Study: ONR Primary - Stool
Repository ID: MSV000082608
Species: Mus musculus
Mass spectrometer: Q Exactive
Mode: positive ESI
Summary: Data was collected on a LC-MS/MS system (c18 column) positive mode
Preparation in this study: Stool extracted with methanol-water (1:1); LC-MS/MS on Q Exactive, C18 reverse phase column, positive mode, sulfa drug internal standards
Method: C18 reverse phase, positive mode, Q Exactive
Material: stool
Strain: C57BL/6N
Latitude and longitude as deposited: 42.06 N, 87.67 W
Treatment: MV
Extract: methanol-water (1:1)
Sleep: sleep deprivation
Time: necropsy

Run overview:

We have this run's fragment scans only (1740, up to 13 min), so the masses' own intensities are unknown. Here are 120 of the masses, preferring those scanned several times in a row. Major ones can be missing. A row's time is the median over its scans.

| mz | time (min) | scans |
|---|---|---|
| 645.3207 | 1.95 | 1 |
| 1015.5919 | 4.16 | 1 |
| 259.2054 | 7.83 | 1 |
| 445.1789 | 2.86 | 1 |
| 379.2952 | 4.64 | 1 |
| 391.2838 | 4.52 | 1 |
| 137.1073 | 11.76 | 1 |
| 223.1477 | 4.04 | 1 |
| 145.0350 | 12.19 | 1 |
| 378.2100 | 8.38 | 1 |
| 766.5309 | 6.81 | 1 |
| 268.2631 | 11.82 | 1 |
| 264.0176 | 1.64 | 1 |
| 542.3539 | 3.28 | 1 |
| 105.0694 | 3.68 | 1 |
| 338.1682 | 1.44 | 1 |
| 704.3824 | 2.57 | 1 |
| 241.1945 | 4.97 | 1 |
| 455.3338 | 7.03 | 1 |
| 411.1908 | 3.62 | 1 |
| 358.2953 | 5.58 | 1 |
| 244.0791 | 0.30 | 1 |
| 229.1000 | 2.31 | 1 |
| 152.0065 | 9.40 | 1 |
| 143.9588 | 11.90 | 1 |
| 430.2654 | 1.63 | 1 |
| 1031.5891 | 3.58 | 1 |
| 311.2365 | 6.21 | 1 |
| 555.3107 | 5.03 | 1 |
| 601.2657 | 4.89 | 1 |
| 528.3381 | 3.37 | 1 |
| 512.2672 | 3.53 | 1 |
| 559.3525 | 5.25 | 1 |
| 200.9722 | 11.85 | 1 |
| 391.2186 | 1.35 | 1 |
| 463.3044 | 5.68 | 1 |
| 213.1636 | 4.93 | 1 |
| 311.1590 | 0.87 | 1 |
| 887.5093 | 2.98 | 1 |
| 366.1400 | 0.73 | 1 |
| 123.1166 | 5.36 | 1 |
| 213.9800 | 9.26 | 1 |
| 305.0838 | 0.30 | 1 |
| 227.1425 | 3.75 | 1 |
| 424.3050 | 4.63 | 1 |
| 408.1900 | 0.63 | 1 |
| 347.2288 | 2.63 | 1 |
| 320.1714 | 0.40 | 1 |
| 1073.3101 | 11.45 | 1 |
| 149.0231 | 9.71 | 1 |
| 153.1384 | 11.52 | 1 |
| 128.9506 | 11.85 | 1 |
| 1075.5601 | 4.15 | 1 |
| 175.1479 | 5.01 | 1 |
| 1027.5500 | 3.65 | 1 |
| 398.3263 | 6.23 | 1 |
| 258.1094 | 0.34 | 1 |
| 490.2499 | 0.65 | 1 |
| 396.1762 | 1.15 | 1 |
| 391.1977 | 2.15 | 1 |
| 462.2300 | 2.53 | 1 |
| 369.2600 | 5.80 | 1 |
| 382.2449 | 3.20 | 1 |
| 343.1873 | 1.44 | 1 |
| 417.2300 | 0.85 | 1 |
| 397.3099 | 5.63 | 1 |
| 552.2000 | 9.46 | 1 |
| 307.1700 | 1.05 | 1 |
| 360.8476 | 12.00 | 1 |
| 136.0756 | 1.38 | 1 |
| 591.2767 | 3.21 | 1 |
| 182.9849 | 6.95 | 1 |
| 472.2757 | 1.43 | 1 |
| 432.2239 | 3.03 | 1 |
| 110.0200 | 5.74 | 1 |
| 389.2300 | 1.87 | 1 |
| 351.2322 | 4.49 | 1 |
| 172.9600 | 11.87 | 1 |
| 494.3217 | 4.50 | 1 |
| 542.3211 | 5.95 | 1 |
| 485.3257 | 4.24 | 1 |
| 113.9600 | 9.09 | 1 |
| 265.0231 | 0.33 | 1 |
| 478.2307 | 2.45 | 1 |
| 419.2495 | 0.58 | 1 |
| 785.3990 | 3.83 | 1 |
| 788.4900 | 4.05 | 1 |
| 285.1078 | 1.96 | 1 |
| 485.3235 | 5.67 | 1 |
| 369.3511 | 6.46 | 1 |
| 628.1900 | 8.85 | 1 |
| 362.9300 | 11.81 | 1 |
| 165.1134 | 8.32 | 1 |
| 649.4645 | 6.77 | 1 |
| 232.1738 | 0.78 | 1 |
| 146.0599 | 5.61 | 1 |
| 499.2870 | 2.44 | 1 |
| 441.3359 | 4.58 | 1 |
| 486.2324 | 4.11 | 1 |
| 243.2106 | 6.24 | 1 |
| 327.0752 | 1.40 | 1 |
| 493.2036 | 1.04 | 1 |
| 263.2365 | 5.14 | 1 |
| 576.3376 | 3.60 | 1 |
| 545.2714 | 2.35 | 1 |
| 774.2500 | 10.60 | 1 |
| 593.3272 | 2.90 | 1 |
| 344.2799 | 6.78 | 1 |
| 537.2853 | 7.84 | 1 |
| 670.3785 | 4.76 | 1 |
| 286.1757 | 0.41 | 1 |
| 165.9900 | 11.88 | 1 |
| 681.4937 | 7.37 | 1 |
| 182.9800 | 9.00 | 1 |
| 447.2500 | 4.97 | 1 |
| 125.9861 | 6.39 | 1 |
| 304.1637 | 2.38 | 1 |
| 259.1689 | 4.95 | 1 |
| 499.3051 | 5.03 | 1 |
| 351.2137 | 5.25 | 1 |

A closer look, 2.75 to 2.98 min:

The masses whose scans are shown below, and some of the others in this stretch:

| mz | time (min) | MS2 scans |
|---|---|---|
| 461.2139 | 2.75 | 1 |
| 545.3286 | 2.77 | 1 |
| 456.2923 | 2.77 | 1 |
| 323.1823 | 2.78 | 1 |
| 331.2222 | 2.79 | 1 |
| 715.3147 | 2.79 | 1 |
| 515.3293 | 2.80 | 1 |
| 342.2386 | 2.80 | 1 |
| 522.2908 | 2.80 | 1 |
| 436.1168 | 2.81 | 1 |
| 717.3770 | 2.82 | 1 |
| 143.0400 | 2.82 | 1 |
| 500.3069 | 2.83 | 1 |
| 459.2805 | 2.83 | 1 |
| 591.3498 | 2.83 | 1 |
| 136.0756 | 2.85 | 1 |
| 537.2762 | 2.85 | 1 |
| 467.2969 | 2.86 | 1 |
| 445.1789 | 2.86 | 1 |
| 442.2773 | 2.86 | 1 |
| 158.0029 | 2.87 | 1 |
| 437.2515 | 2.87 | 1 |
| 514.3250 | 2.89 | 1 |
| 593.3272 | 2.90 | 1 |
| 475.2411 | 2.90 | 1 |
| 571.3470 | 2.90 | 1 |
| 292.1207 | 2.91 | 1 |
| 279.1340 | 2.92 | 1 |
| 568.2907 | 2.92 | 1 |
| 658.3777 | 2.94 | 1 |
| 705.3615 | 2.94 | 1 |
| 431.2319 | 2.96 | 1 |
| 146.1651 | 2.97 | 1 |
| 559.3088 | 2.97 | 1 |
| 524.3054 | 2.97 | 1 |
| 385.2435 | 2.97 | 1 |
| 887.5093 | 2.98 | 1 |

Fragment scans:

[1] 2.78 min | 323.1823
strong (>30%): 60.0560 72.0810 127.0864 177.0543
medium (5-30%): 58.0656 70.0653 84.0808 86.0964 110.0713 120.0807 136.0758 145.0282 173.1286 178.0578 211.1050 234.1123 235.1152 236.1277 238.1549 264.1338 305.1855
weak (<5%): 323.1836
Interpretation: Fragments with one fitting formula: 173.1286 C8H17N2O2+, 127.0864 C6H11N2O+, 120.0807 C8H10N+, 110.0713 C5H8N3+, 86.0964 C5H12N+, 84.0808 C5H10N+, 72.0810 C4H10N+, 70.0653 C4H8N+, 58.0656 C3H8N+. Often a marker: 86.0964 (leucine or isoleucine immonium), 70.0653 (proline immonium); isomers are possible. Candidate ion formulas, none certain: C14H23N6O3+ 0.22. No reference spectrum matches.

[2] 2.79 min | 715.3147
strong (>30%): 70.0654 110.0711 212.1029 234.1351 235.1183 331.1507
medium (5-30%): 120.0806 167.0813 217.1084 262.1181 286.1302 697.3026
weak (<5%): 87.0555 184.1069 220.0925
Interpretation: Fragments with one fitting formula: 167.0813 C8H11N2O2+, 120.0806 C8H10N+, 110.0711 C5H8N3+, 70.0654 C4H8N+. Often a marker: 120.0806 (phenylalanine immonium), 110.0711 (histidine immonium), 70.0654 (proline immonium); isomers are possible. Candidate ion formulas, none certain: C39H47N4O7S+ 0.09. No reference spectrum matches.

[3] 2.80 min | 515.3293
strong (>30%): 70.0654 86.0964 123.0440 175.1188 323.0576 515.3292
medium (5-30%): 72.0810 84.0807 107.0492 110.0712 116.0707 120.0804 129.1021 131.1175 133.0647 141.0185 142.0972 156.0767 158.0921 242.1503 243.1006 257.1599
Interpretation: Fragments with one fitting formula: 158.0921 C6H12N3O2+, 156.0767 C6H10N3O2+, 142.0972 C6H12N3O+, 141.0185 C6H5O4+, 131.1175 C6H15N2O+, 129.1021 C6H13N2O+, 123.0440 C7H7O2+, 120.0804 C8H10N+, 116.0707 C5H10NO2+, 110.0712 C5H8N3+, 107.0492 C7H7O+, 86.0964 C5H12N+, 84.0807 C5H10N+, 72.0810 C4H10N+, 70.0654 C4H8N+. Often a marker: 110.0712 (histidine immonium), 86.0964 (leucine or isoleucine immonium), 84.0807 (lysine or pipecolate immonium); isomers are possible. No confident formula. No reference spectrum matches.

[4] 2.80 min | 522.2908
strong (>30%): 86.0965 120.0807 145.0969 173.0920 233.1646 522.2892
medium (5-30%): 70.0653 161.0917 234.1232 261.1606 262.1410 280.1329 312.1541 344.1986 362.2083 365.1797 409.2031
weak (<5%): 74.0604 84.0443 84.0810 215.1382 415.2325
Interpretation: Ion C23H41N5NaO7+, likely [M+Na]+ of C23H41N5O7; structure open. Another ion of the same compound would help confirm this.
Fragment ions:
522.2892: precursor
365.1797: C15H26N4NaO5+ loss of C8H15NO2
280.1329: C18H18NO2+
262.1410: C13H21NNaO3+
234.1232: C12H16N3O2+
233.1646: C14H21N2O+
215.1382: C10H19N2O3+
173.0920: C7H13N2O3+
161.0917: C6H13N2O3+
145.0969: C6H13N2O2+
120.0807: C8H10N+
86.0965: C5H12N+
84.0810: C5H10N+
84.0443: C4H6NO+
74.0604: C3H8NO+
70.0653: C4H8N+

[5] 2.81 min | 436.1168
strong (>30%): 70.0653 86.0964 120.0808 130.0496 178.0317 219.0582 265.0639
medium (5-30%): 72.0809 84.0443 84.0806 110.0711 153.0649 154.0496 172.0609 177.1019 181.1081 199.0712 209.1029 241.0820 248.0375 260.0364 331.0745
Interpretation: Candidate ion formulas, none certain: C19H22N3O7S+ 0.81. Top candidate: [M+H]+ of C19H21N3O7S. If C19H22N3O7S+: fragment formulas: 331.0745 C16H15N2O4S+, 265.0639 C12H13N2O3S+, 260.0364 C13H10NO3S+, 248.0375 C12H10NO3S+, 241.0820 C10H13N2O5+, 219.0582 C11H11N2OS+, 199.0712 C8H11N2O4+, 178.0317 C9H8NOS+, 177.1019 C10H13N2O+, 172.0609 C7H10NO4+, 154.0496 C7H8NO3+, 153.0649 C7H9N2O2+, 130.0496 C5H8NO3+, 120.0808 C8H10N+, 110.0711 C5H8N3+, 86.0964 C5H12N+, 84.0806 C5H10N+, 84.0443 C4H6NO+, 72.0809 C4H10N+, 70.0653 C4H8N+. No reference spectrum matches.

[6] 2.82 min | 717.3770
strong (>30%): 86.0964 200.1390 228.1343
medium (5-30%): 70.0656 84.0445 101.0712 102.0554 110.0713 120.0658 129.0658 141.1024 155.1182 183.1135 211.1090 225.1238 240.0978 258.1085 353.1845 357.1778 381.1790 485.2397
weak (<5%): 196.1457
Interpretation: Fragments with one fitting formula: 155.1182 C8H15N2O+, 141.1024 C7H13N2O+, 129.0658 C5H9N2O2+, 120.0658 C4H10NO3+, 110.0713 C5H8N3+, 102.0554 C4H8NO2+, 101.0712 C4H9N2O+, 86.0964 C5H12N+, 84.0445 C4H6NO+, 70.0656 C4H8N+. Often a marker: 86.0964 (leucine or isoleucine immonium), 84.0445 (glutamate or glutamine fragment); isomers are possible. No confident formula. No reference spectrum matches.

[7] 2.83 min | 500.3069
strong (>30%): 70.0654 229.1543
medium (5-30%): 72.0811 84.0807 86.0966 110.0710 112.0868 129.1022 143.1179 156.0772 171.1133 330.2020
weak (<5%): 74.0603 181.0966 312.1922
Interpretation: Appears at about the same time as scan 4, and the two masses fit one molecule, C23H41N5O7, as [M+Na]+ there and [M+H]+ here. So this ion is probably C23H42N5O7+.
Fragment ions:
330.2020: C15H28N3O5+ loss of C8H14N2O2
312.1922: C15H26N3O4+ loss of C8H16N2O3
229.1543: C11H21N2O3+
181.0966: C9H13N2O2+
171.1133: C8H15N2O2+
156.0772: C6H10N3O2+
143.1179: C7H15N2O+
129.1022: C6H13N2O+
112.0868: C5H10N3+
110.0710: C5H8N3+
86.0966: C5H12N+
84.0807: C5H10N+
74.0603: C3H8NO+
72.0811: C4H10N+
70.0654: C4H8N+

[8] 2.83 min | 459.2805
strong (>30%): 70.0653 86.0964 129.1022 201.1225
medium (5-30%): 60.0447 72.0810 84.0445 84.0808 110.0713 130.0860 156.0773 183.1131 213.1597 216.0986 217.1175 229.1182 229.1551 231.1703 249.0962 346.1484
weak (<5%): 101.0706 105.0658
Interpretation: Tentative composition C21H39N4O7+.
Fragment ions:
346.1484: C13H22N4O7+•
249.0962: C10H17O7+
231.1703: C11H23N2O3+
229.1551: C11H21N2O3+
229.1182: C10H17N2O4+
217.1175: C9H17N2O4+
213.1597: C11H21N2O2+
201.1225: C9H17N2O3+
183.1131: C9H15N2O2+
156.0773: C6H10N3O2+
130.0860: C6H12NO2+
129.1022: C6H13N2O+
110.0713: C5H8N3+
105.0658: C3H9N2O2+
101.0706: C4H9N2O+
86.0964: C5H12N+
84.0808: C5H10N+
84.0445: C4H6NO+
72.0810: C4H10N+
70.0653: C4H8N+
60.0447: C2H6NO+

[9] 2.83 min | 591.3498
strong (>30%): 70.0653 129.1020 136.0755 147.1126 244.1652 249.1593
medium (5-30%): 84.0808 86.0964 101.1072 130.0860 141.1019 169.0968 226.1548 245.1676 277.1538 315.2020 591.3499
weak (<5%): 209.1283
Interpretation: Composition C29H47N6O7+; not identified further. Class: Polypeptides.
Fragment ions:
591.3499: precursor
315.2020: C14H27N4O4+
277.1538: C15H21N2O3+
249.1593: C14H21N2O2+
244.1652: C11H22N3O3+
226.1548: C11H20N3O2+
209.1283: C11H17N2O2+
169.0968: C8H13N2O2+
147.1126: C6H15N2O2+
141.1019: C7H13N2O+
136.0755: C8H10NO+
130.0860: C6H12NO2+
129.1020: C6H13N2O+
101.1072: C5H13N2+
86.0964: C5H12N+
84.0808: C5H10N+
70.0653: C4H8N+

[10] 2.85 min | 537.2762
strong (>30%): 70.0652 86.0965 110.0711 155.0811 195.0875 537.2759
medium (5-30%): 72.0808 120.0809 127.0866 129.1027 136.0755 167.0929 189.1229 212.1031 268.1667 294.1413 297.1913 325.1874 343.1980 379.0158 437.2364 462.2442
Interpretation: Fragments with one fitting formula: 155.0811 C7H11N2O2+, 136.0755 C8H10NO+, 129.1027 C6H13N2O+, 127.0866 C6H11N2O+, 120.0809 C8H10N+, 110.0711 C5H8N3+, 86.0965 C5H12N+, 72.0808 C4H10N+, 70.0652 C4H8N+. Often a marker: 110.0711 (histidine immonium), 86.0965 (leucine or isoleucine immonium), 70.0652 (proline immonium); isomers are possible. Candidate ion formulas, none certain: C22H41N4O11+ 0.18. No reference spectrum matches.

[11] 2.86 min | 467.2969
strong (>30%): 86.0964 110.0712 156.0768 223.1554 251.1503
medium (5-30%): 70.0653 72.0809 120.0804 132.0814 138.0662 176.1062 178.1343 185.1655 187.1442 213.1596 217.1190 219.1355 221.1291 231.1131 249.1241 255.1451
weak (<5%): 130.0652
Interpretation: Tentative composition C22H39N6O5+.
Fragment ions:
255.1451: C11H19N4O3+
251.1503: C12H19N4O2+
249.1241: C13H17N2O3+
231.1131: C13H15N2O2+
223.1554: C11H19N4O+
221.1291: C12H17N2O2+
219.1355: C10H15N6+
213.1596: C11H21N2O2+
187.1442: C9H19N2O2+
185.1655: C10H21N2O+
178.1343: C10H16N3+
176.1062: C11H14NO+
156.0768: C6H10N3O2+
138.0662: C6H8N3O+
132.0814: C9H10N+
130.0652: C9H8N+
120.0804: C8H10N+
110.0712: C5H8N3+
86.0964: C5H12N+
72.0809: C4H10N+
70.0653: C4H8N+

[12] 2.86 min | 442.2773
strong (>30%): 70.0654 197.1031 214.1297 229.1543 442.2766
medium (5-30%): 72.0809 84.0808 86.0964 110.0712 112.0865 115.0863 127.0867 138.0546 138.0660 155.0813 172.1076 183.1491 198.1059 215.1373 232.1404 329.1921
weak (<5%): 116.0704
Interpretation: Ion C19H36N7O5+, likely [M+H]+ of C19H35N7O5; structure open.
Fragment ions:
442.2766: precursor
329.1921: C13H25N6O4+ loss of C6H11NO
232.1404: C8H18N5O3+
229.1543: C11H21N2O3+
214.1297: C8H16N5O2+
197.1031: C8H13N4O2+
183.1491: C10H19N2O+
172.1076: C7H14N3O2+
155.0813: C7H11N2O2+
138.0660: C6H8N3O+
138.0546: C7H8NO2+
127.0867: C6H11N2O+
116.0704: C5H10NO2+
115.0863: C5H11N2O+
112.0865: C5H10N3+
110.0712: C5H8N3+
86.0964: C5H12N+
84.0808: C5H10N+
72.0809: C4H10N+
70.0654: C4H8N+

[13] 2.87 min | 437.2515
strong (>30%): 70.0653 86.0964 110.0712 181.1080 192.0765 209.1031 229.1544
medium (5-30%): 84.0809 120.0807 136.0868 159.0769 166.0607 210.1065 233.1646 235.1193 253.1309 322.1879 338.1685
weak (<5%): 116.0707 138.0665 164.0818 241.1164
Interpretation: Ion C20H33N6O5+, likely [M+H]+ of C20H32N6O5; structure open. Class: Polypeptides.
Candidates for C20H32N6O5 [M+H]+, with the chance of each:
CC(C)CC(NC(=O)C(Cc1cnc[nH]1)NC(=O)C(C)N)C(=O)N1CCCC1C(=O)O (in silico) 0.07
CCC(C)C(NC(=O)C(Cc1cnc[nH]1)NC(=O)C(C)N)C(=O)N1CCCC1C(=O)O (in silico) 0.05
none of these 0.88
Fragment ions:
338.1685: C14H22N6O4+•
322.1879: C15H24N5O3+ loss of C5H9NO2
235.1193: C11H15N4O2+
233.1646: C14H21N2O+
229.1544: C11H21N2O3+
209.1031: C9H13N4O2+
192.0765: C9H10N3O2+
181.1080: C8H13N4O+
166.0607: C7H8N3O2+
164.0818: C8H10N3O+
159.0769: C6H11N2O3+
138.0665: C6H8N3O+
136.0868: C7H10N3+
120.0807: C8H10N+
116.0707: C5H10NO2+
110.0712: C5H8N3+
86.0964: C5H12N+
84.0809: C5H10N+
70.0653: C4H8N+

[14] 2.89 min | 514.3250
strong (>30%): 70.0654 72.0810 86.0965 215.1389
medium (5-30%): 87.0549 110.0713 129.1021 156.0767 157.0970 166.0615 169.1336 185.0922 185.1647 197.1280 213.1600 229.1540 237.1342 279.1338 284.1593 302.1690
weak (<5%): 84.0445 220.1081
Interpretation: Ion C24H44N5O7+, likely [M+H]+ of C24H43N5O7; structure open.
Fragment ions:
284.1593: C13H22N3O4+
279.1338: C14H19N2O4+
237.1342: C11H17N4O2+
229.1540: C11H21N2O3+
220.1081: C11H14N3O2+
215.1389: C10H19N2O3+
213.1600: C11H21N2O2+
197.1280: C10H17N2O2+
185.1647: C10H21N2O+
185.0922: C8H13N2O3+
169.1336: C9H17N2O+
166.0615: C7H8N3O2+
157.0970: C7H13N2O2+
156.0767: C6H10N3O2+
129.1021: C6H13N2O+
110.0713: C5H8N3+
87.0549: C3H7N2O+
86.0965: C5H12N+
84.0445: C4H6NO+
72.0810: C4H10N+
70.0654: C4H8N+

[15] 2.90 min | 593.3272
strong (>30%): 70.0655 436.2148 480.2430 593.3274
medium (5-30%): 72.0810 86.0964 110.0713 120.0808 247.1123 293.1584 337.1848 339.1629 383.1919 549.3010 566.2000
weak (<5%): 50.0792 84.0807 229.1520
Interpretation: Ion C26H46N6NaO8+, likely [M+Na]+ of C26H46N6O8; structure open. Another ion of the same compound would help confirm this.
Fragment ions:
593.3274: precursor
436.2148: C18H31N5NaO6+ loss of C8H15NO2
383.1919: C17H27N4O6+
229.1520: C9H22N2NaO3+
120.0808: C8H10N+
110.0713: C5H8N3+
86.0964: C5H12N+
84.0807: C5H10N+
72.0810: C4H10N+
70.0655: C4H8N+

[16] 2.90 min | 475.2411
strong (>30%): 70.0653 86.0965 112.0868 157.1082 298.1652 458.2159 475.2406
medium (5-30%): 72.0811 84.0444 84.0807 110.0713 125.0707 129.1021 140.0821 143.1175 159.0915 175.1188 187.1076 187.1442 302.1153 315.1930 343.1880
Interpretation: Precursor loses NH3 to 458.2159. Fragments with one fitting formula: 159.0915 C10H11N2+, 157.1082 C6H13N4O+, 143.1175 C7H15N2O+, 129.1021 C6H13N2O+, 125.0707 C6H9N2O+, 112.0868 C5H10N3+, 110.0713 C5H8N3+, 86.0965 C5H12N+, 84.0807 C5H10N+, 84.0444 C4H6NO+, 72.0811 C4H10N+, 70.0653 C4H8N+. Often a marker: 159.0915 (tryptophan immonium), 86.0965 (leucine or isoleucine immonium), 70.0653 (proline immonium); isomers are possible. Candidate ion formulas, none certain: C20H35N4O9+ 0.31. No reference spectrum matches.

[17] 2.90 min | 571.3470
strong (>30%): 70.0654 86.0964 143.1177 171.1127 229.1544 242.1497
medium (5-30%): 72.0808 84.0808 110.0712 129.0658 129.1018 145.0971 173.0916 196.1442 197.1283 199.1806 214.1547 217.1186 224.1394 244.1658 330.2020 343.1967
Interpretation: Elutes with scan 15, and together they fit one molecule, C26H46N6O8, as [M+Na]+ there and [M+H]+ here. That would make the ion C26H47N6O8+.
Fragment ions:
343.1967: C15H27N4O5+
330.2020: C15H28N3O5+
244.1658: C11H22N3O3+
242.1497: C11H20N3O3+
229.1544: C11H21N2O3+
224.1394: C11H18N3O2+
214.1547: C10H20N3O2+
199.1806: C11H23N2O+
197.1283: C10H17N2O2+
196.1442: C10H18N3O+
173.0916: C7H13N2O3+
171.1127: C8H15N2O2+
145.0971: C6H13N2O2+
143.1177: C7H15N2O+
129.1018: C6H13N2O+
129.0658: C5H9N2O2+
110.0712: C5H8N3+
86.0964: C5H12N+
84.0808: C5H10N+
72.0808: C4H10N+
70.0654: C4H8N+

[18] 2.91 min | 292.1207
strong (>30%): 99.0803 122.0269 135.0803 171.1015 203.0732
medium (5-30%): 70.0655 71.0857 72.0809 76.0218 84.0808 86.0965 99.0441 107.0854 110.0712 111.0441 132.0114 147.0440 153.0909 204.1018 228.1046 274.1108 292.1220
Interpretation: Ion C12H22NO5S+, likely [M+H]+ of C12H21NO5S; structure open.
Fragment ions:
292.1220: precursor
274.1108: C12H20NO4S+ loss of H2O
228.1046: C11H18NO2S+ loss of CH2O2 + H2O
204.1018: C12H14NO2+
203.0732: C9H15O3S+ loss of C3H7NO2
171.1015: C9H15O3+ loss of C3H7NO2S
153.0909: C9H13O2+ loss of C3H9NO3S
147.0440: C9H7O2+
135.0803: C9H11O+
132.0114: C4H6NO2S+ loss of C8H16O3
122.0269: C3H8NO2S+ loss of C9H14O3
111.0441: C6H7O2+ loss of C6H15NO3S
107.0854: C8H11+ loss of C4H11NO5S
99.0803: C6H11O+ loss of C6H11NO4S
99.0441: C5H7O2+ loss of C7H15NO3S
86.0965: C5H12N+
84.0808: C5H10N+
76.0218: C2H6NS+
72.0809: C4H10N+
71.0857: C5H11+
70.0655: C4H8N+

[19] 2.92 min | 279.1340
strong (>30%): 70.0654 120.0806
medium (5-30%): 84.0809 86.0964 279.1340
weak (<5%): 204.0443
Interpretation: Tentatively prolyltyrosine, O=C(O)C(Cc1ccc(O)cc1)NC(=O)C1CCCN1 or a related isomer (C14H18N2O4, [M+H]+).
Fragment ions:
279.1340: precursor
120.0806: C8H10N+ loss of C6H9NO4
86.0964: C5H12N+ loss of C9H7NO4
84.0809: C5H10N+ loss of C9H9NO4
70.0654: C4H8N+

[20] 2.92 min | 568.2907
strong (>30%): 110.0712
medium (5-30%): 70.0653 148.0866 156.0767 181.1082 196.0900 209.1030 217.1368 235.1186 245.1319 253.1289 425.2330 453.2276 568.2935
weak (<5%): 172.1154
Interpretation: Ion C25H42N7O6S+, likely [M+H]+ of C25H41N7O6S; structure open.
Candidates for C25H41N7O6S [M+H]+, with the chance of each:
CSCCC(NC(=O)C(C)NC(=O)C(N)Cc1cnc[nH]1)C(=O)NC(CC(C)C)C(=O)N1CCCC1C(=O)O (in silico) 0.12
CCC(C)C(NC(=O)C(C)NC(=O)C(Cc1cnc[nH]1)NC(=O)C1CCCN1)C(=O)NC(CCSC)C(=O)O (in silico) 0.03
none of these 0.85
Fragment ions:
568.2935: precursor
453.2276: C20H33N6O4S+ loss of C5H9NO2
425.2330: C19H33N6O3S+ loss of C6H9NO3
253.1289: C11H17N4O3+
235.1186: C11H15N4O2+
217.1368: C10H21N2OS+
209.1030: C9H13N4O2+
196.0900: C9H14N3S+
181.1082: C8H13N4O+
172.1154: C9H18NS+
156.0767: C6H10N3O2+
148.0866: C8H10N3+
110.0712: C5H8N3+
70.0653: C4H8N+

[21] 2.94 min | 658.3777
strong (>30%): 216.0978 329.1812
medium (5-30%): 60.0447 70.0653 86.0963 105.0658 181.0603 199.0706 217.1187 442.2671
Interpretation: Ion C29H52N7O10+, likely [M+H]+ of C29H51N7O10; structure open. Class: Polypeptides.
Fragment ions:
216.0978: C8H14N3O4+
199.0706: C8H11N2O4+
181.0603: C8H9N2O3+
105.0658: C3H9N2O2+
86.0963: C5H12N+
70.0653: C4H8N+
60.0447: C2H6NO+

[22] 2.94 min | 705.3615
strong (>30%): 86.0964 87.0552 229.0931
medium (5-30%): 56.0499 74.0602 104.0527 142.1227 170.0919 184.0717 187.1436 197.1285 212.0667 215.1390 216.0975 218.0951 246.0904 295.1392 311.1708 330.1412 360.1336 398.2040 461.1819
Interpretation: Fragments with one fitting formula: 170.0919 C7H12N3O2+, 142.1227 C8H16NO+, 87.0552 C3H7N2O+, 86.0964 C5H12N+, 74.0602 C3H8NO+, 56.0499 C3H6N+. No confident formula. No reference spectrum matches.

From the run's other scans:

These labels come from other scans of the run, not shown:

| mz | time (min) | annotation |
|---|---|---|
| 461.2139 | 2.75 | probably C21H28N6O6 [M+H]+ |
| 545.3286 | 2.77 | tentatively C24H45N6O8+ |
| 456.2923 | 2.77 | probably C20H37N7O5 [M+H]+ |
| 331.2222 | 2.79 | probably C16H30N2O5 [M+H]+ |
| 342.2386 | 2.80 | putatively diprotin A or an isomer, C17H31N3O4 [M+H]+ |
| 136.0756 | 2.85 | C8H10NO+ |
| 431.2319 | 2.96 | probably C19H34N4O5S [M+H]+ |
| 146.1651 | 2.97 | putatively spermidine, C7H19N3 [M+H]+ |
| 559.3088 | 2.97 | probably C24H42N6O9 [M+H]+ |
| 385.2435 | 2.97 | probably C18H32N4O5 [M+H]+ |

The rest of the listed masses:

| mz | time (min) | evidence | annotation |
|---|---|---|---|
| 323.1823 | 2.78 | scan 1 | unlabelled |
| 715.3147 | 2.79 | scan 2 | unlabelled |
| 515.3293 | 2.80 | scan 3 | unlabelled |
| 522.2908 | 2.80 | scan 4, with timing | probably [M+Na]+ of the molecule that gives 500.3069 (C23H41N5O7) |
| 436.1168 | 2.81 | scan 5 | unlabelled |
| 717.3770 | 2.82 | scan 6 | unlabelled |
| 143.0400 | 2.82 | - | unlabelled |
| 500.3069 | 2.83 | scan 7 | probably C23H41N5O7 [M+H]+ |
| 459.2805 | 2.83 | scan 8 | tentatively C21H39N4O7+ |
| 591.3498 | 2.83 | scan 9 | C29H47N6O7+ |
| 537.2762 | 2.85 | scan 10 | unlabelled |
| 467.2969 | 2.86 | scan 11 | tentatively C22H39N6O5+ |
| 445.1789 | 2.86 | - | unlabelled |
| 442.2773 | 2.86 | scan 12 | probably C19H35N7O5 [M+H]+ |
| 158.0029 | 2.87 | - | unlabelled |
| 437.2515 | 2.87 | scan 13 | probably C20H32N6O5 [M+H]+ |
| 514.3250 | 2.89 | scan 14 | probably C24H43N5O7 [M+H]+ |
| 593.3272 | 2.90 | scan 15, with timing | probably [M+Na]+ of the molecule that gives 571.3470 (C26H46N6O8) |
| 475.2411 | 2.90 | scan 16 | unlabelled |
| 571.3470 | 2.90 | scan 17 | probably C26H46N6O8 [M+H]+ |
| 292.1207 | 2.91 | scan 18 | probably C12H21NO5S [M+H]+ |
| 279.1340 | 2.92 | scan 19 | tentatively prolyltyrosine or an isomer, C14H18N2O4 [M+H]+ |
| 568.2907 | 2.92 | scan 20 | probably C25H41N7O6S [M+H]+ |
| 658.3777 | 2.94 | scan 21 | probably C29H51N7O10 [M+H]+ |
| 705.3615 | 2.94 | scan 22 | unlabelled |
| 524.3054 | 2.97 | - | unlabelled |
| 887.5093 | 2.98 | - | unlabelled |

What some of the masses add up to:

- At 2.83 min, 2 masses probably come from one molecule, C23H41N5O7: 500.3069 [M+H]+ and 522.2908 [M+Na]+.
- At 2.90 min, 2 masses probably come from one molecule, C26H46N6O8: 571.3470 [M+H]+ and 593.3272 [M+Na]+.